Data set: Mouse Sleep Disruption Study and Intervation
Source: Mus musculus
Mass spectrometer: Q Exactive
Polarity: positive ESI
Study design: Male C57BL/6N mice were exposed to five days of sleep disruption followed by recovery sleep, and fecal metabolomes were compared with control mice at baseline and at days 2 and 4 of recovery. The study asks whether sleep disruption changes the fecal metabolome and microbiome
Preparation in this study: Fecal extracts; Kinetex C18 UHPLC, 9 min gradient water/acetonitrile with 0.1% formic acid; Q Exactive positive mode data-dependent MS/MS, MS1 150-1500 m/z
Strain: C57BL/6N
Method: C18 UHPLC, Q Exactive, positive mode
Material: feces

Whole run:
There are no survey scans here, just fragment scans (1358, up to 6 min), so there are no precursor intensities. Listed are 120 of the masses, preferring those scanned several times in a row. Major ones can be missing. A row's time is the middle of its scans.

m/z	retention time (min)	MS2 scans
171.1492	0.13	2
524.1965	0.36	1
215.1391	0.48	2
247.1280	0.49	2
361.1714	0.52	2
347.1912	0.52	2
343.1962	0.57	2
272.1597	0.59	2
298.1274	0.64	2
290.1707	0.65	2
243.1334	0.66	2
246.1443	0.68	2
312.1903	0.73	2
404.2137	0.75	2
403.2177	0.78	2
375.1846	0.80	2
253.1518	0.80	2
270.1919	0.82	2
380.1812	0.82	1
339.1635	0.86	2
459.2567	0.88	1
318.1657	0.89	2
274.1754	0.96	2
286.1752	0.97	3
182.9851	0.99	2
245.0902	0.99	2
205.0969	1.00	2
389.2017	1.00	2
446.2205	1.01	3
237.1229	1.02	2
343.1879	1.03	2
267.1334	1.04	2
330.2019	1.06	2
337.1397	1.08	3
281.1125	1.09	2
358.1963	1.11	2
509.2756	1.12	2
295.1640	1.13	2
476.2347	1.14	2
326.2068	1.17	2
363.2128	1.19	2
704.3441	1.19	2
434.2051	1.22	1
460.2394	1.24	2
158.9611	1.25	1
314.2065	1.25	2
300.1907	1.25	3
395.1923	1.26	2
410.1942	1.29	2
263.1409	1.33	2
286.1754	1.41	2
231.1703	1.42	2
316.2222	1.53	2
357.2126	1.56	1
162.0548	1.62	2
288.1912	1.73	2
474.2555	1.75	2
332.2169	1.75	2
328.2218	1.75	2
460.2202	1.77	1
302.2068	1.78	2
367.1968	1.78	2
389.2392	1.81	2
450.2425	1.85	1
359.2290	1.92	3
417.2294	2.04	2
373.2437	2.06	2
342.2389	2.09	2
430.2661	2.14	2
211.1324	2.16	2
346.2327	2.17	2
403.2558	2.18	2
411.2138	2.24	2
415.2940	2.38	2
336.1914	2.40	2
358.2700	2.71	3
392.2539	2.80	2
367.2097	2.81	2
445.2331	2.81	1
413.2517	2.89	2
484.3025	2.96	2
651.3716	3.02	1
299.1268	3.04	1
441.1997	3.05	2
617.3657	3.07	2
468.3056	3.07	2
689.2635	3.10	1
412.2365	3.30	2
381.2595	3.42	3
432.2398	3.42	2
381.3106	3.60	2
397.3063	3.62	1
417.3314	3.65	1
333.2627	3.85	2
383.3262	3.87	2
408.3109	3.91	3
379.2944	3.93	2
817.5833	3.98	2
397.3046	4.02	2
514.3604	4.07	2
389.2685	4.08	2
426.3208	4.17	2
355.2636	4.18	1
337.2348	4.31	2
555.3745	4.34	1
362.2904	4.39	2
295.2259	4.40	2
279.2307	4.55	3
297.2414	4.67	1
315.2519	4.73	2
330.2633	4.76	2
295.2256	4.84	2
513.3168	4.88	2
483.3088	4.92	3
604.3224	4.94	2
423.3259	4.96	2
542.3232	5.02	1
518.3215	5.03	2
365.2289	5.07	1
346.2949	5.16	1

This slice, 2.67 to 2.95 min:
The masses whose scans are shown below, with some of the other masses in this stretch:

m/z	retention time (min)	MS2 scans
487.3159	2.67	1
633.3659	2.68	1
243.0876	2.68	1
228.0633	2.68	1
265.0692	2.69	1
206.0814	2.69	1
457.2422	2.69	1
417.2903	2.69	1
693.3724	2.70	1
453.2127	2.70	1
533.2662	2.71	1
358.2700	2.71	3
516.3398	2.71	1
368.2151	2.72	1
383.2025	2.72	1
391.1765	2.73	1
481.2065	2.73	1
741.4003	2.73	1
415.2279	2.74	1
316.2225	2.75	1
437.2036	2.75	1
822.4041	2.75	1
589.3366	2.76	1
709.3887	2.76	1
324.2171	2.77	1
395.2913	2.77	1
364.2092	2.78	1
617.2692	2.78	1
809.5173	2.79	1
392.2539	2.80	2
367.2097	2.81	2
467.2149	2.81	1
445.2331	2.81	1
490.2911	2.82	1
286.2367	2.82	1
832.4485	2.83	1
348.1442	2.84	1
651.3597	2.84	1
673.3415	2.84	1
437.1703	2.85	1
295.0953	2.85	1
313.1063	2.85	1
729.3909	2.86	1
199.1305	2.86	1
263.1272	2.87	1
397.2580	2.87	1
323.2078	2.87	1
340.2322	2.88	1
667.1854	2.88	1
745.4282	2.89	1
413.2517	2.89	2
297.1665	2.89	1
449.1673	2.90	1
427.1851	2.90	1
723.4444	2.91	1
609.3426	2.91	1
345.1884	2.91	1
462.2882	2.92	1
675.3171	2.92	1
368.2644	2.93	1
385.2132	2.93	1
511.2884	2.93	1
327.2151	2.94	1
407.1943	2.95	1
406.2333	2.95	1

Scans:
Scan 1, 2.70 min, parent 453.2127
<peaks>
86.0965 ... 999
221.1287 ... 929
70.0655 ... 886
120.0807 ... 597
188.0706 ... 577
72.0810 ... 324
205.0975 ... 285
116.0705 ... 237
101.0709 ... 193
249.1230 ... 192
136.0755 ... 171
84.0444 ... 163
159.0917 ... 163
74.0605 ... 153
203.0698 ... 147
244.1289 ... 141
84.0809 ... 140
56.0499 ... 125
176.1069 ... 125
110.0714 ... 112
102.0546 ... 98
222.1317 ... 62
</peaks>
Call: Tentatively CC(O)C(N)C(=O)NC(Cc1ccccc1)C(=O)NC(Cc1c[nH]c2ccccc12)C(=O)O or a related isomer (C24H28N4O5, [M+H]+).
Annotated peaks:
56.0499 = C3H6N+
70.0655 = C4H8N+
72.0810 = C4H10N+
74.0605 = C3H8NO+
84.0444 = C4H6NO+
84.0809 = C5H10N+
86.0965 = C5H12N+
101.0709 = C4H9N2O+
102.0546 = C4H8NO2+
110.0714 = C5H8N3+
116.0705 = C5H10NO2+
120.0807 = C8H10N+
136.0755 = C8H10NO+
159.0917 = C10H11N2+
176.1069 = C11H14NO+
188.0706 = C11H10NO2+
203.0698 = C12H11O3+
205.0975 = C11H13N2O2+
221.1287 = C12H17N2O2+
244.1289 = C10H18N3O4+
249.1230 = C13H17N2O3+

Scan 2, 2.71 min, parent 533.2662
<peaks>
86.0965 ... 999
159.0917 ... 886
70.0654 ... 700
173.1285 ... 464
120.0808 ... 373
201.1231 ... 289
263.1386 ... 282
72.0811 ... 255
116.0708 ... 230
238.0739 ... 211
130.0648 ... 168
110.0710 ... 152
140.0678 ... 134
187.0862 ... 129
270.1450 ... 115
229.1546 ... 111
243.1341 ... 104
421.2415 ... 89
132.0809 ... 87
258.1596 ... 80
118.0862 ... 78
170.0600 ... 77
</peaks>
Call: By mass alone: 159.0917 C10H11N2+, 132.0809 C9H10N+, 130.0648 C9H8N+, 120.0808 C8H10N+, 118.0862 C5H12NO2+, 116.0708 C5H10NO2+, 86.0965 C5H12N+, 72.0811 C4H10N+, 70.0654 C4H8N+. No formula scored well. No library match.

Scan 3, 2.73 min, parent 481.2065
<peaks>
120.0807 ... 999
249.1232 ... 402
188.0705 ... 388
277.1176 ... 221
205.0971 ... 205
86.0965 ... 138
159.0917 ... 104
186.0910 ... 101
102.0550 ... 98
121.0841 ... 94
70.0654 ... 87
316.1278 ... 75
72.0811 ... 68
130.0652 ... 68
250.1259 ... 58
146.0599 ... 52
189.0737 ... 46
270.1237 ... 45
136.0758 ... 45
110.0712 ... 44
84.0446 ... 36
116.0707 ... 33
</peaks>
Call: Tentatively NC(Cc1ccccc1)C(=O)NC(CCC(=O)O)C(=O)NC(Cc1c[nH]c2ccccc12)C(=O)O or a related isomer (C25H28N4O6, [M+H]+).
Annotated peaks:
70.0654 = C4H8N+
72.0811 = C4H10N+
86.0965 = C5H12N+
102.0550 = C4H8NO2+
110.0712 = C5H8N3+
120.0807 = C8H10N+
130.0652 = C9H8N+
136.0758 = C8H10NO+
146.0599 = C9H8NO+
159.0917 = C10H11N2+
186.0910 = C12H12NO+
188.0705 = C11H10NO2+
205.0971 = C11H13N2O2+
249.1232 = C13H17N2O3+
270.1237 = C15H16N3O2+
277.1176 = C14H17N2O4+
316.1278 = C16H18N3O4+
Candidates for C25H28N4O6 [M+H]+, with the chance of each:
NC(Cc1ccccc1)C(=O)NC(CCC(=O)O)C(=O)NC(Cc1c[nH]c2ccccc12)C(=O)O, p=0.40
NC(CCC(=O)O)C(=O)NC(Cc1ccccc1)C(=O)NC(Cc1c[nH]c2ccccc12)C(=O)O, p=0.06
none of these, p=0.54

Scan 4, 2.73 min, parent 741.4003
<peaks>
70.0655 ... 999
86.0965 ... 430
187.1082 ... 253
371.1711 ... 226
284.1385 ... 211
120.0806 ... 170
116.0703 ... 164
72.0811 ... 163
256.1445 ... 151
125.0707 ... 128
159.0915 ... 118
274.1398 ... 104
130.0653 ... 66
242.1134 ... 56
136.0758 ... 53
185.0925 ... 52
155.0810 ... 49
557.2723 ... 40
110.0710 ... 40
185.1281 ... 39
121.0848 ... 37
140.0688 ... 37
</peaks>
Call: By mass alone: 159.0915 C10H11N2+, 130.0653 C9H8N+, 120.0806 C8H10N+, 116.0703 C5H10NO2+, 86.0965 C5H12N+, 72.0811 C4H10N+, 70.0655 C4H8N+. No formula scored well. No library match.

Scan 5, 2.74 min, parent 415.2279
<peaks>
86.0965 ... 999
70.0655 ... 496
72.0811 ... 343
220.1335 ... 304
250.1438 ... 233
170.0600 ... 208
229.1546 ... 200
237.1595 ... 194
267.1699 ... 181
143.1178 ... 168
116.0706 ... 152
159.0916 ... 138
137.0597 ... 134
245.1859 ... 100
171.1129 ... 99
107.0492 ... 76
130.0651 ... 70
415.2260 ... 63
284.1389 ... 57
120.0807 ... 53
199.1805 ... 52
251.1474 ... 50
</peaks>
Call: By mass alone: 159.0916 C10H11N2+, 130.0651 C9H8N+, 120.0807 C8H10N+, 116.0706 C5H10NO2+, 86.0965 C5H12N+, 72.0811 C4H10N+, 70.0655 C4H8N+. Candidate ion formulas, none certain: C17H31N6O6+, score 0.16. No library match.

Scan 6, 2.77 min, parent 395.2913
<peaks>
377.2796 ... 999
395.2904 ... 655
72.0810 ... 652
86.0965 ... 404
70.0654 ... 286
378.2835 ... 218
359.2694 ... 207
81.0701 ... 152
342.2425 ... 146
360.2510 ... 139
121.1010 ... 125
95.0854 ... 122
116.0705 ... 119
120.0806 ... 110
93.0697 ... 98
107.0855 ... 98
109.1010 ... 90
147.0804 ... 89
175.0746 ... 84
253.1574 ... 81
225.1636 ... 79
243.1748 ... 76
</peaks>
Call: C22H39N2O4+; most likely C22H38N2O4 as [M+H]+. No structure assigned.
Annotated peaks:
70.0654 = C4H8N+
72.0810 = C4H10N+
81.0701 = C6H9+
86.0965 = C5H12N+
93.0697 = C7H9+
95.0854 = C7H11+
107.0855 = C8H11+
109.1010 = C8H13+
116.0705 = C5H10NO2+
120.0806 = C8H10N+
121.1010 = C9H13+
147.0804 = C10H11O+
175.0746 = C11H11O2+
342.2425 = C22H32NO2+ loss of 2 H2O + NH3
359.2694 = C22H35N2O2+ loss of 2 H2O
360.2510 = C22H34NO3+ loss of H2O + NH3
377.2796 = C22H37N2O3+ loss of H2O
395.2904 = C22H39N2O4+ precursor

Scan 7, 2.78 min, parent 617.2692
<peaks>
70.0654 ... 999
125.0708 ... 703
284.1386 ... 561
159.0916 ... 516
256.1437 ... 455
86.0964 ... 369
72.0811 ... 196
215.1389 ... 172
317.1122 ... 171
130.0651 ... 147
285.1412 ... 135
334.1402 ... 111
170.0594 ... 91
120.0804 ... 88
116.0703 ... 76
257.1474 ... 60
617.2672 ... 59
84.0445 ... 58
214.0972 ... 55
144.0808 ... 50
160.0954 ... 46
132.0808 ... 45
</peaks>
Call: C32H37N6O7+; most likely C32H36N6O7 as [M+H]+. No structure assigned.
Annotated peaks:
70.0654 = C4H8N+
72.0811 = C4H10N+
84.0445 = C4H6NO+
86.0964 = C5H12N+
116.0703 = C5H10NO2+
120.0804 = C8H10N+
125.0708 = C6H9N2O+
130.0651 = C9H8N+
132.0808 = C9H10N+
144.0808 = C10H10N+
159.0916 = C10H11N2+
170.0594 = C11H8NO+
214.0972 = C12H12N3O+
215.1389 = C10H19N2O3+
256.1437 = C15H18N3O+
284.1386 = C16H18N3O2+
334.1402 = C16H20N3O5+
617.2672 = C32H37N6O7+ precursor
Candidates for C32H36N6O7 [M+H]+, with the chance of each:
O=C(O)CCC(NC(=O)C(Cc1c[nH]c2ccccc12)NC(=O)C(Cc1c[nH]c2ccccc12)NC(=O)C1CCCN1)C(=O)O (in silico), p=0.12
NC(Cc1c[nH]c2ccccc12)C(=O)N1CCCC1C(=O)NC(Cc1c[nH]c2ccccc12)C(=O)NC(CCC(=O)O)C(=O)O (in silico), p=0.03
none of these, p=0.85

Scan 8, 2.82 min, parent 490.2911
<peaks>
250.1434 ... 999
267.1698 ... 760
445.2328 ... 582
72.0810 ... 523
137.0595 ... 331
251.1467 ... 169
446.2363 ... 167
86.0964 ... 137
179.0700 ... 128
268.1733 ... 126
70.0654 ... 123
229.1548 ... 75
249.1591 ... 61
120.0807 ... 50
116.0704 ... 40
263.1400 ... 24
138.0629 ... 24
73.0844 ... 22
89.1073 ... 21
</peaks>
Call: Ion formula probably C26H40N3O6+.
Annotated peaks:
70.0654 = C4H8N+
72.0810 = C4H10N+
86.0964 = C5H12N+
120.0807 = C8H10N+
137.0595 = C8H9O2+
179.0700 = C10H11O3+
229.1548 = C11H21N2O3+
249.1591 = C14H21N2O2+
250.1434 = C14H20NO3+
267.1698 = C14H23N2O3+
445.2328 = C24H33N2O6+ loss of C2H7N

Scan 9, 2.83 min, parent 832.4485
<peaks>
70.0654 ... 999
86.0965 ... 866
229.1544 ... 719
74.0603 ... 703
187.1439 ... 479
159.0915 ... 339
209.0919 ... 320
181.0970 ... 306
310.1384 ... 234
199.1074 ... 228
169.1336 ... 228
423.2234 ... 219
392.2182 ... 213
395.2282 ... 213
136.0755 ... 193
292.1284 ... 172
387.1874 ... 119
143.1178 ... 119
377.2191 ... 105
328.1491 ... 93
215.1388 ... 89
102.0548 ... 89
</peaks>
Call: By mass alone: 159.0915 C10H11N2+, 102.0548 C4H8NO2+, 86.0965 C5H12N+, 74.0603 C3H8NO+, 70.0654 C4H8N+. No formula scored well. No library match.

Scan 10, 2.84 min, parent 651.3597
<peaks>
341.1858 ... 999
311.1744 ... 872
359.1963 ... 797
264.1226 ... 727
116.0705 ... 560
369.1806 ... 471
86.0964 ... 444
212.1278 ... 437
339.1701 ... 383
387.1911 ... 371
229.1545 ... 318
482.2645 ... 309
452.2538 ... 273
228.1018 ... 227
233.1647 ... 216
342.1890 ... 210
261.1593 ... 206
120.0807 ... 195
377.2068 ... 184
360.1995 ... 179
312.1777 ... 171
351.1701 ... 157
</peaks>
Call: Ion formula probably C32H51N4O10+.
Annotated peaks:
86.0964 = C5H12N+
116.0705 = C5H10NO2+
120.0807 = C8H10N+
212.1278 = C11H18NO3+
228.1018 = C14H14NO2+
229.1545 = C11H21N2O3+
233.1647 = C14H21N2O+
261.1593 = C15H21N2O2+
264.1226 = C14H18NO4+
311.1744 = C19H23N2O2+
339.1701 = C20H23N2O3+
341.1858 = C20H25N2O3+
351.1701 = C21H23N2O3+
359.1963 = C20H27N2O4+
369.1806 = C21H25N2O4+
377.2068 = C20H29N2O5+
387.1911 = C21H27N2O5+

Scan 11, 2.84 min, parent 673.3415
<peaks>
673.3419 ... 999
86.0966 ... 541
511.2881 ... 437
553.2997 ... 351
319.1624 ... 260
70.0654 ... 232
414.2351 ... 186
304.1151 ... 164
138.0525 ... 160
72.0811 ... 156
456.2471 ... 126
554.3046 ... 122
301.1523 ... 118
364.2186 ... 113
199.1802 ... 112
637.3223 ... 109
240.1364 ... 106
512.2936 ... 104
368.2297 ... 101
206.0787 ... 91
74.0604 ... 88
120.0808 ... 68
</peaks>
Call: C32H50N4NaO10+; most likely C32H50N4O10 as [M+Na]+. No structure assigned.
Annotated peaks:
70.0654 = C4H8N+
72.0811 = C4H10N+
74.0604 = C3H8NO+
86.0966 = C5H12N+
120.0808 = C8H10N+
138.0525 = C5H9NNaO2+
199.1802 = C11H23N2O+
206.0787 = C9H13NNaO3+
240.1364 = C14H19NNaO+
511.2881 = C26H40N4NaO5+
673.3419 = C32H50N4NaO10+ precursor
Candidates for C32H50N4O10 [M+Na]+, with the chance of each:
CC(C)CC(NC(=O)C(Cc1ccccc1)NCC(=O)C(O)C(O)C(O)CO)C(=O)NC(CC(C)C)C(=O)N1CCCC1C(=O)O (in silico), p=0.06
CCC(C)C(NC(=O)C(Cc1ccccc1)NCC(=O)C(O)C(O)C(O)CO)C(=O)NC(CC(C)C)C(=O)N1CCCC1C(=O)O (in silico), p=0.03
CCC(C)C(NC(=O)C(CC(C)C)NC(=O)C(Cc1ccccc1)NCC(=O)C(O)C(O)C(O)CO)C(=O)N1CCCC1C(=O)O (in silico), p=0.03
none of these, p=0.88

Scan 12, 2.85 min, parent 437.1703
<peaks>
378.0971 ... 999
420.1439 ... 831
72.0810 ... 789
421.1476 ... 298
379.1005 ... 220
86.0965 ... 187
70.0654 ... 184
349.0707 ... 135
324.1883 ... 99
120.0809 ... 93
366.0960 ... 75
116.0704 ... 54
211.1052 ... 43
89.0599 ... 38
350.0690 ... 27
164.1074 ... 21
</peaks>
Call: Ion formula probably C24H25N2O6+.
Annotated peaks:
70.0654 = C4H8N+
72.0810 = C4H10N+
86.0965 = C5H12N+
116.0704 = C5H10NO2+
120.0809 = C8H10N+
349.0707 = C20H13O6+ loss of C4H12N2
366.0960 = C20H16NO6+ loss of C4H9N
378.0971 = C21H16NO6+ loss of C3H9N
420.1439 = C24H22NO6+ loss of NH3

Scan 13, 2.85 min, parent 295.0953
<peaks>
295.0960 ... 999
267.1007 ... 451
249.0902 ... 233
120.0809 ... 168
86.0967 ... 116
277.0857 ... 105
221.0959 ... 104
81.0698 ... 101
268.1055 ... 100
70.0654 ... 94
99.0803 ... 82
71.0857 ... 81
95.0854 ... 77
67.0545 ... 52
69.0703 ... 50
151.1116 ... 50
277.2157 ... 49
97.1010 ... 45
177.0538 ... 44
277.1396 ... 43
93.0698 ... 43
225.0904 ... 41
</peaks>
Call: Mass differences fit H2O to 277.0857, CO to 267.1007, CH2O2 to 249.0902. Candidate ion formulas, none certain: C13H16ClN4O2+, score 0.63; C10H19N2O6S+, score 0.16. Top candidate: [M+H]+ of C13H15ClN4O2. If C13H16ClN4O2+: fragments: 277.0857 C13H14ClN4O+, 267.1007 C12H16ClN4O+, 249.0902 C12H14ClN4+, 225.0904 C10H14ClN4+, 177.0538 C5H10ClN4O+, 151.1116 C10H15O+, 120.0809 C8H10N+, 99.0803 C6H11O+, 97.1010 C7H13+, 95.0854 C7H11+, 93.0698 C7H9+, 86.0967 C5H12N+, 81.0698 C6H9+, 71.0857 C5H11+, 70.0654 C4H8N+, 69.0703 C5H9+, 67.0545 C5H7+. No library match.

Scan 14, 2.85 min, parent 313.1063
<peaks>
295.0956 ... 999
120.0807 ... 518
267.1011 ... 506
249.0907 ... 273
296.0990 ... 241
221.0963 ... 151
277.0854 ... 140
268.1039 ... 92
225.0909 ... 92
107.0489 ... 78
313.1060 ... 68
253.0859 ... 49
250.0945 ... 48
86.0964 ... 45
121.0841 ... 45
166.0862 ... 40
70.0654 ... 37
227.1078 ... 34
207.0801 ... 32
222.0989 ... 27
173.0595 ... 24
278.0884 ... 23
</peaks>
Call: Mass differences fit H2O to 295.0956, 2 H2O to 277.0854, CH2O2 to 267.1011, CH2O2 + H2O to 249.0907. By mass alone: 120.0807 C8H10N+. No formula scored well. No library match.

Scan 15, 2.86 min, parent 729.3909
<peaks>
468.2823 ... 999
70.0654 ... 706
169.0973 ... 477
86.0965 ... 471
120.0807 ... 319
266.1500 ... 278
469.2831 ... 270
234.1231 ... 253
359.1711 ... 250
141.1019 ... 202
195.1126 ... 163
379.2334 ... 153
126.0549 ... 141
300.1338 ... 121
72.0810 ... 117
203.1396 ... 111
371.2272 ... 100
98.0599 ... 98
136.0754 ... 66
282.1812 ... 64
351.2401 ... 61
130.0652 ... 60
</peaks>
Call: C35H53N8O9+; most likely C35H52N8O9 as [M+H]+. No structure assigned. Likely class: Polypeptides. This scan alone may not settle the call.
Annotated peaks:
70.0654 = C4H8N+
72.0810 = C4H10N+
86.0965 = C5H12N+
98.0599 = C5H8NO+
120.0807 = C8H10N+
126.0549 = C6H8NO2+
130.0652 = C9H8N+
136.0754 = C8H10NO+
141.1019 = C7H13N2O+
169.0973 = C8H13N2O2+
195.1126 = C10H15N2O2+
203.1396 = C9H19N2O3+
234.1231 = C12H16N3O2+
266.1500 = C13H20N3O3+
282.1812 = C14H24N3O3+
300.1338 = C16H18N3O3+
Candidates for C35H52N8O9 [M+H]+, with the chance of each:
CC(C)CC(NC(=O)C(C)NC(=O)C1CCCN1C(=O)C1CCCN1C(=O)C(Cc1ccccc1)NC(=O)C(N)CC(N)=O)C(=O)NC(C)C(=O)O (in silico), p=0.15
none of these, p=0.85

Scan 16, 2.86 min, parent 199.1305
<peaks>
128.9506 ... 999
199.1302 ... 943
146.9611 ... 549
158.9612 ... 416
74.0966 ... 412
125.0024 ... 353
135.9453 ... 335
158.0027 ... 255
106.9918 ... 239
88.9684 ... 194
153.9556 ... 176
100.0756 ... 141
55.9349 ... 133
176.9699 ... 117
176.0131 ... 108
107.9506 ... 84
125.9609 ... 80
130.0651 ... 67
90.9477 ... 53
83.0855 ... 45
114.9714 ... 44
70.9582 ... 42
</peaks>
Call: Ion formula probably C9H20NaO3+. Another ion of the same compound would help confirm this. Some main peaks are unassigned, so the spectrum may be mixed.

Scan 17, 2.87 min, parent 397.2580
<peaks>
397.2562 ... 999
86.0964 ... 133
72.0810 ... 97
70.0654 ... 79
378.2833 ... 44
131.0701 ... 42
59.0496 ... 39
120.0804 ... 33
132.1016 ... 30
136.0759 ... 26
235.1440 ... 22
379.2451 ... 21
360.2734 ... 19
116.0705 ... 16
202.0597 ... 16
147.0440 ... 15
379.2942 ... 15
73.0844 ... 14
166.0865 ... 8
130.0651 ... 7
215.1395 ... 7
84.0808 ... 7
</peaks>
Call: By mass alone: 130.0651 C9H8N+, 120.0804 C8H10N+, 116.0705 C5H10NO2+, 86.0964 C5H12N+, 72.0810 C4H10N+, 70.0654 C4H8N+, 59.0496 C3H7O+. No formula scored well. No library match.

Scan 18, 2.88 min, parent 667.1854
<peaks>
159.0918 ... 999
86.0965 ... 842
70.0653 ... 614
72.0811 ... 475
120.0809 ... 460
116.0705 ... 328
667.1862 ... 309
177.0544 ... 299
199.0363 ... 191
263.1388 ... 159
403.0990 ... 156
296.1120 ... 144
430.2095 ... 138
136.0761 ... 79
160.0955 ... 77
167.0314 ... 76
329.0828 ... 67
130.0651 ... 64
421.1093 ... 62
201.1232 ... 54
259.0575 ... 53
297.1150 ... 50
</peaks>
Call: By mass alone: 136.0761 C8H10NO+, 130.0651 C9H8N+, 120.0809 C8H10N+, 116.0705 C5H10NO2+, 86.0965 C5H12N+, 72.0811 C4H10N+, 70.0653 C4H8N+. No formula scored well. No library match.

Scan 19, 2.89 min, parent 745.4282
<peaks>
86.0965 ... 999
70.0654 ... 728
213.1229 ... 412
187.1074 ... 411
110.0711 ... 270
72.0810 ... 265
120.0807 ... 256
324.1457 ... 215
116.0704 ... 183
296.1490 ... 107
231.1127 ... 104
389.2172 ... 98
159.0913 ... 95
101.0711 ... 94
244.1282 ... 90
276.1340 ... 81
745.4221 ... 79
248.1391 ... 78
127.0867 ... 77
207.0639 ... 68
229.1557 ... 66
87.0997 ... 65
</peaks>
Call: By mass alone: 159.0913 C10H11N2+, 120.0807 C8H10N+, 116.0704 C5H10NO2+, 101.0711 C4H9N2O+, 86.0965 C5H12N+, 72.0810 C4H10N+, 70.0654 C4H8N+. No formula scored well. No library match.

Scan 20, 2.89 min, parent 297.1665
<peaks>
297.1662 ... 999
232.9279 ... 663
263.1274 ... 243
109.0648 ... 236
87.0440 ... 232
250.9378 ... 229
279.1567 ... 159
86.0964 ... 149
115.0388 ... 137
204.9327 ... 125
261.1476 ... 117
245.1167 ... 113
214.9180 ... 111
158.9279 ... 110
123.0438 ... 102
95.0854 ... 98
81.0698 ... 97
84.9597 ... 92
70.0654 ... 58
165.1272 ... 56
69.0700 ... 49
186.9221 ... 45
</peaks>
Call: Mass differences fit H2O to 279.1567. By mass alone: 115.0388 C5H7O3+, 95.0854 C7H11+, 87.0440 C4H7O2+, 86.0964 C5H12N+, 81.0698 C6H9+, 70.0654 C4H8N+, 69.0700 C5H9+. No formula scored well. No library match.

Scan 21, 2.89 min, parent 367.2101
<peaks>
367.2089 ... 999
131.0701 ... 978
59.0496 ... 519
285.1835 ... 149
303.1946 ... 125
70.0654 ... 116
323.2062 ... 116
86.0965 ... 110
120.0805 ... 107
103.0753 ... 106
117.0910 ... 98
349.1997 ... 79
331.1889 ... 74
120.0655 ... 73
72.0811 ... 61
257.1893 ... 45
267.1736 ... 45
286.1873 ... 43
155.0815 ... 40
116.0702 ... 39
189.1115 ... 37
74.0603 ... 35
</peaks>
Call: Mass differences fit CH2O2 + H2O to 303.1946. By mass alone: 120.0805 C8H10N+, 120.0655 C4H10NO3+, 86.0965 C5H12N+, 72.0811 C4H10N+, 70.0654 C4H8N+, 59.0496 C3H7O+. No formula scored well. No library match.

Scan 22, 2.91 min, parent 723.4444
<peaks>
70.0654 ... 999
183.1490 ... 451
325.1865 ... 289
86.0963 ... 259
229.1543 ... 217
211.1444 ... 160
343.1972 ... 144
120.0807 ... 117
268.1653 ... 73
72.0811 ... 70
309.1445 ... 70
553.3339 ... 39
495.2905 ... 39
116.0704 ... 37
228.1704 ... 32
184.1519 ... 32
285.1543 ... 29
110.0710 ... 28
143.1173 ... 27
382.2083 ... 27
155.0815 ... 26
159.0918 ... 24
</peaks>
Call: By mass alone: 120.0807 C8H10N+, 86.0963 C5H12N+, 72.0811 C4H10N+, 70.0654 C4H8N+. No formula scored well. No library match.

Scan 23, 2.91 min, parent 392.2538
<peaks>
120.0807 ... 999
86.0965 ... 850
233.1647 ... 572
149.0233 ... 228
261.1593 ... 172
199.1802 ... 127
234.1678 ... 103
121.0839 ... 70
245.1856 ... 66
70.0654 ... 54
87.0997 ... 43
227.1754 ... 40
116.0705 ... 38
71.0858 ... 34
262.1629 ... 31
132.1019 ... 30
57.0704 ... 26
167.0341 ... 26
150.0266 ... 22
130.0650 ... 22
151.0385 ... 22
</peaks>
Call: C21H34N3O4+; most likely C21H33N3O4 as [M+H]+. No structure assigned.
Annotated peaks:
70.0654 = C4H8N+
86.0965 = C5H12N+
120.0807 = C8H10N+
149.0233 = C8H5O3+
199.1802 = C11H23N2O+
233.1647 = C14H21N2O+
245.1856 = C12H25N2O3+
261.1593 = C15H21N2O2+
Candidates for C21H33N3O4 [M+H]+, with the chance of each:
Ile-Phe-Ile, CCC(C)C(N)C(=O)NC(Cc1ccccc1)C(=O)NC(C(=O)O)C(C)CC, p=0.09
Leu-Phe-Ile, CCC(C)C(NC(=O)C(Cc1ccccc1)NC(=O)C(N)CC(C)C)C(=O)O, p=0.07
Leu-Phe-Leu, CC(C)CC(N)C(=O)NC(Cc1ccccc1)C(=O)NC(CC(C)C)C(=O)O, p=0.05
Ile-Phe-Leu, CCC(C)C(N)C(=O)NC(Cc1ccccc1)C(=O)NC(CC(C)C)C(=O)O, p=0.03
none of these, p=0.76

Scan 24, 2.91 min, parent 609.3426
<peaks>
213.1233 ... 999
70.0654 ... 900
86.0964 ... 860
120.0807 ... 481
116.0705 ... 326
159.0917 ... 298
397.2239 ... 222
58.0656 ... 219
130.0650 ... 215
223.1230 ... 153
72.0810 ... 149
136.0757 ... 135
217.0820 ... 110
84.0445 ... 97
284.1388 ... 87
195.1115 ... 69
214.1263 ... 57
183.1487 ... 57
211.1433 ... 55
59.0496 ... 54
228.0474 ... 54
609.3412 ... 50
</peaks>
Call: By mass alone: 130.0650 C9H8N+, 120.0807 C8H10N+, 116.0705 C5H10NO2+, 86.0964 C5H12N+, 84.0445 C4H6NO+, 72.0810 C4H10N+, 70.0654 C4H8N+, 59.0496 C3H7O+, 58.0656 C3H8N+. No formula scored well. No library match.

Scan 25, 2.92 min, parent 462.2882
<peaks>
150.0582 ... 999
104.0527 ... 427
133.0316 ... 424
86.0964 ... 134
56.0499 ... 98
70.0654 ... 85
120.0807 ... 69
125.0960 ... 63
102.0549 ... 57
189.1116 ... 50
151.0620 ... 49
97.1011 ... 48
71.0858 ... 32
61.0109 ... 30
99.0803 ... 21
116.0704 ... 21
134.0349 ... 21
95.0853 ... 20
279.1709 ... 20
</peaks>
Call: Ion formula probably C23H44NO6S+.
Annotated peaks:
56.0499 = C3H6N+
70.0654 = C4H8N+
86.0964 = C5H12N+
97.1011 = C7H13+
102.0549 = C4H8NO2+
104.0527 = C4H10NS+
120.0807 = C8H10N+
125.0960 = C8H13O+
133.0316 = C5H9O2S+
150.0582 = C5H12NO2S+
189.1116 = C9H17O4+

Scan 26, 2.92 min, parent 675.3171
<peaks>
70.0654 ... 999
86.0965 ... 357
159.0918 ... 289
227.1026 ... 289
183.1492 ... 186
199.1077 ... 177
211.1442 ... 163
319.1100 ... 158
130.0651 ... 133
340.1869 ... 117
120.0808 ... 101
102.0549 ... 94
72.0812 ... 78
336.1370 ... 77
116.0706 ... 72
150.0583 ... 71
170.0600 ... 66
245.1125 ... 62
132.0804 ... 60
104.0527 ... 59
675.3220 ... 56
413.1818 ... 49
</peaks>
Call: By mass alone: 132.0804 C9H10N+, 130.0651 C9H8N+, 120.0808 C8H10N+, 116.0706 C5H10NO2+, 102.0549 C4H8NO2+, 86.0965 C5H12N+, 72.0812 C4H10N+, 70.0654 C4H8N+. Candidate ion formulas, none certain: C27H51N2O17+, score 0.10. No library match.

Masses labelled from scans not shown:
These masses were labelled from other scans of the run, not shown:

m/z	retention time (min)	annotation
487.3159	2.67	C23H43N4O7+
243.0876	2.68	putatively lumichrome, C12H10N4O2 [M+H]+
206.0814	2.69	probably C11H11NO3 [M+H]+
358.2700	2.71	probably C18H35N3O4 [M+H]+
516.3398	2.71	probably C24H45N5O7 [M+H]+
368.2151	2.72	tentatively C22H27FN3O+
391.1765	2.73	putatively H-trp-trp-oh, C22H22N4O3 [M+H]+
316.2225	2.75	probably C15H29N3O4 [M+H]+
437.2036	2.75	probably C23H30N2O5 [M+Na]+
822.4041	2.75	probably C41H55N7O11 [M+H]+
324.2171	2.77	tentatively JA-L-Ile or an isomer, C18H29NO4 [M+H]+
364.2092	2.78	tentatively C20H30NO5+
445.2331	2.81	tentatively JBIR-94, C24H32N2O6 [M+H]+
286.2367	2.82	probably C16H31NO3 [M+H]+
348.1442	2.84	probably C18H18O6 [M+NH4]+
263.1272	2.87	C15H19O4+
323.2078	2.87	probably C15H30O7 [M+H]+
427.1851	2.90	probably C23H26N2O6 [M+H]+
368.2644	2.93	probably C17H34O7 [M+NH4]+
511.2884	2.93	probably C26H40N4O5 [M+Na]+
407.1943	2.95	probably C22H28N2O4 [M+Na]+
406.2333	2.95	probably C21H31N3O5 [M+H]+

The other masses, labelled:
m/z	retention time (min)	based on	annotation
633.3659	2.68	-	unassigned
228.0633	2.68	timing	probably [M+Na]+ of the molecule that gives 206.0814 (C11H11NO3)
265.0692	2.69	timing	probably [M+Na]+ of the molecule that gives 243.0876 (putatively lumichrome)
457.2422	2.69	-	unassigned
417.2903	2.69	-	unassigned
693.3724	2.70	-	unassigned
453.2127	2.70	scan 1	tentatively CC(O)C(N)C(=O)NC(Cc1ccccc1)C(=O)NC(Cc1c[nH]c2ccccc12)C(=O)O or an isomer, C24H28N4O5 [M+H]+
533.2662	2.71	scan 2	unassigned
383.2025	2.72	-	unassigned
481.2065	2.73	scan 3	tentatively NC(Cc1ccccc1)C(=O)NC(CCC(=O)O)C(=O)NC(Cc1c[nH]c2ccccc12)C(=O)O or an isomer, C25H28N4O6 [M+H]+
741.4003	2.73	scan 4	unassigned
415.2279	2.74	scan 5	unassigned
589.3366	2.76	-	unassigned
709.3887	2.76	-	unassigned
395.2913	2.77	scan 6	probably C22H38N2O4 [M+H]+
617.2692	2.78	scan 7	probably C32H36N6O7 [M+H]+
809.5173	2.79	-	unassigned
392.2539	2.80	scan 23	probably C21H33N3O4 [M+H]+
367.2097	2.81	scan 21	unassigned
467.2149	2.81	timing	probably [M+Na]+ of the molecule that gives 445.2331 (tentatively JBIR-94)
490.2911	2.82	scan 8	tentatively C26H40N3O6+
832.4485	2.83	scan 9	unassigned
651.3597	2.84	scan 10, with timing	probably [M+H]+ of the molecule that gives 673.3415 (C32H50N4O10)
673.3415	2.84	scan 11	probably C32H50N4O10 [M+Na]+
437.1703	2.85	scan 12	tentatively C24H25N2O6+
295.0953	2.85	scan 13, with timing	probably [M+H-2H2O]+ of the molecule that gives 348.1442 (C18H18O6)
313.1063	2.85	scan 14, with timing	probably [M+H-H2O]+ of the molecule that gives 348.1442 (C18H18O6)
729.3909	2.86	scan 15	probably C35H52N8O9 [M+H]+
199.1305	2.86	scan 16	tentatively C9H20NaO3+ (the spectrum may be mixed)
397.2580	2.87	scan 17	unassigned
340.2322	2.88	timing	probably [M+NH4]+ of the molecule that gives 323.2078 (C15H30O7)
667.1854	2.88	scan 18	unassigned
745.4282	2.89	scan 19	unassigned
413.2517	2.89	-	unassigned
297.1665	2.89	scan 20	unassigned
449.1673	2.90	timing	probably [M+Na]+ of the molecule that gives 427.1851 (C23H26N2O6)
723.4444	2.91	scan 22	unassigned
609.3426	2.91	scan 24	unassigned
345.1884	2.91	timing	probably [M+Na]+ of the molecule that gives 323.2078 (C15H30O7)
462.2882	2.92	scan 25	tentatively C23H44NO6S+
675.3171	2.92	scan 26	unassigned
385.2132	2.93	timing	probably [M+H]+ of the molecule that gives 407.1943 (C22H28N2O4)
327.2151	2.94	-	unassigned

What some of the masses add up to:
- At 2.68 min, 2 masses probably come from one molecule, putatively lumichrome (C12H10N4O2): 243.0876 [M+H]+ and 265.0692 [M+Na]+.
- At 2.69 min, 2 masses probably come from one molecule, C11H11NO3: 206.0814 [M+H]+ and 228.0633 [M+Na]+.
- At 2.81 min, 2 masses probably come from one molecule, tentatively JBIR-94 (C24H32N2O6): 445.2331 [M+H]+ and 467.2149 [M+Na]+.
- At 2.84 min, 3 masses probably come from one molecule, C18H18O6: 348.1442 [M+NH4]+, 313.1063 [M+H-H2O]+ and 295.0953 [M+H-2H2O]+.
- At 2.84 min, 2 masses probably come from one molecule, C32H50N4O10: 673.3415 [M+Na]+ and 651.3597 [M+H]+.
- At 2.87 min, 3 masses probably come from one molecule, C15H30O7: 323.2078 [M+H]+, 345.1884 [M+Na]+ and 340.2322 [M+NH4]+.
- At 2.90 min, 2 masses probably come from one molecule, C23H26N2O6: 427.1851 [M+H]+ and 449.1673 [M+Na]+.
- At 2.95 min, 2 masses probably come from one molecule, C22H28N2O4: 407.1943 [M+Na]+ and 385.2132 [M+H]+.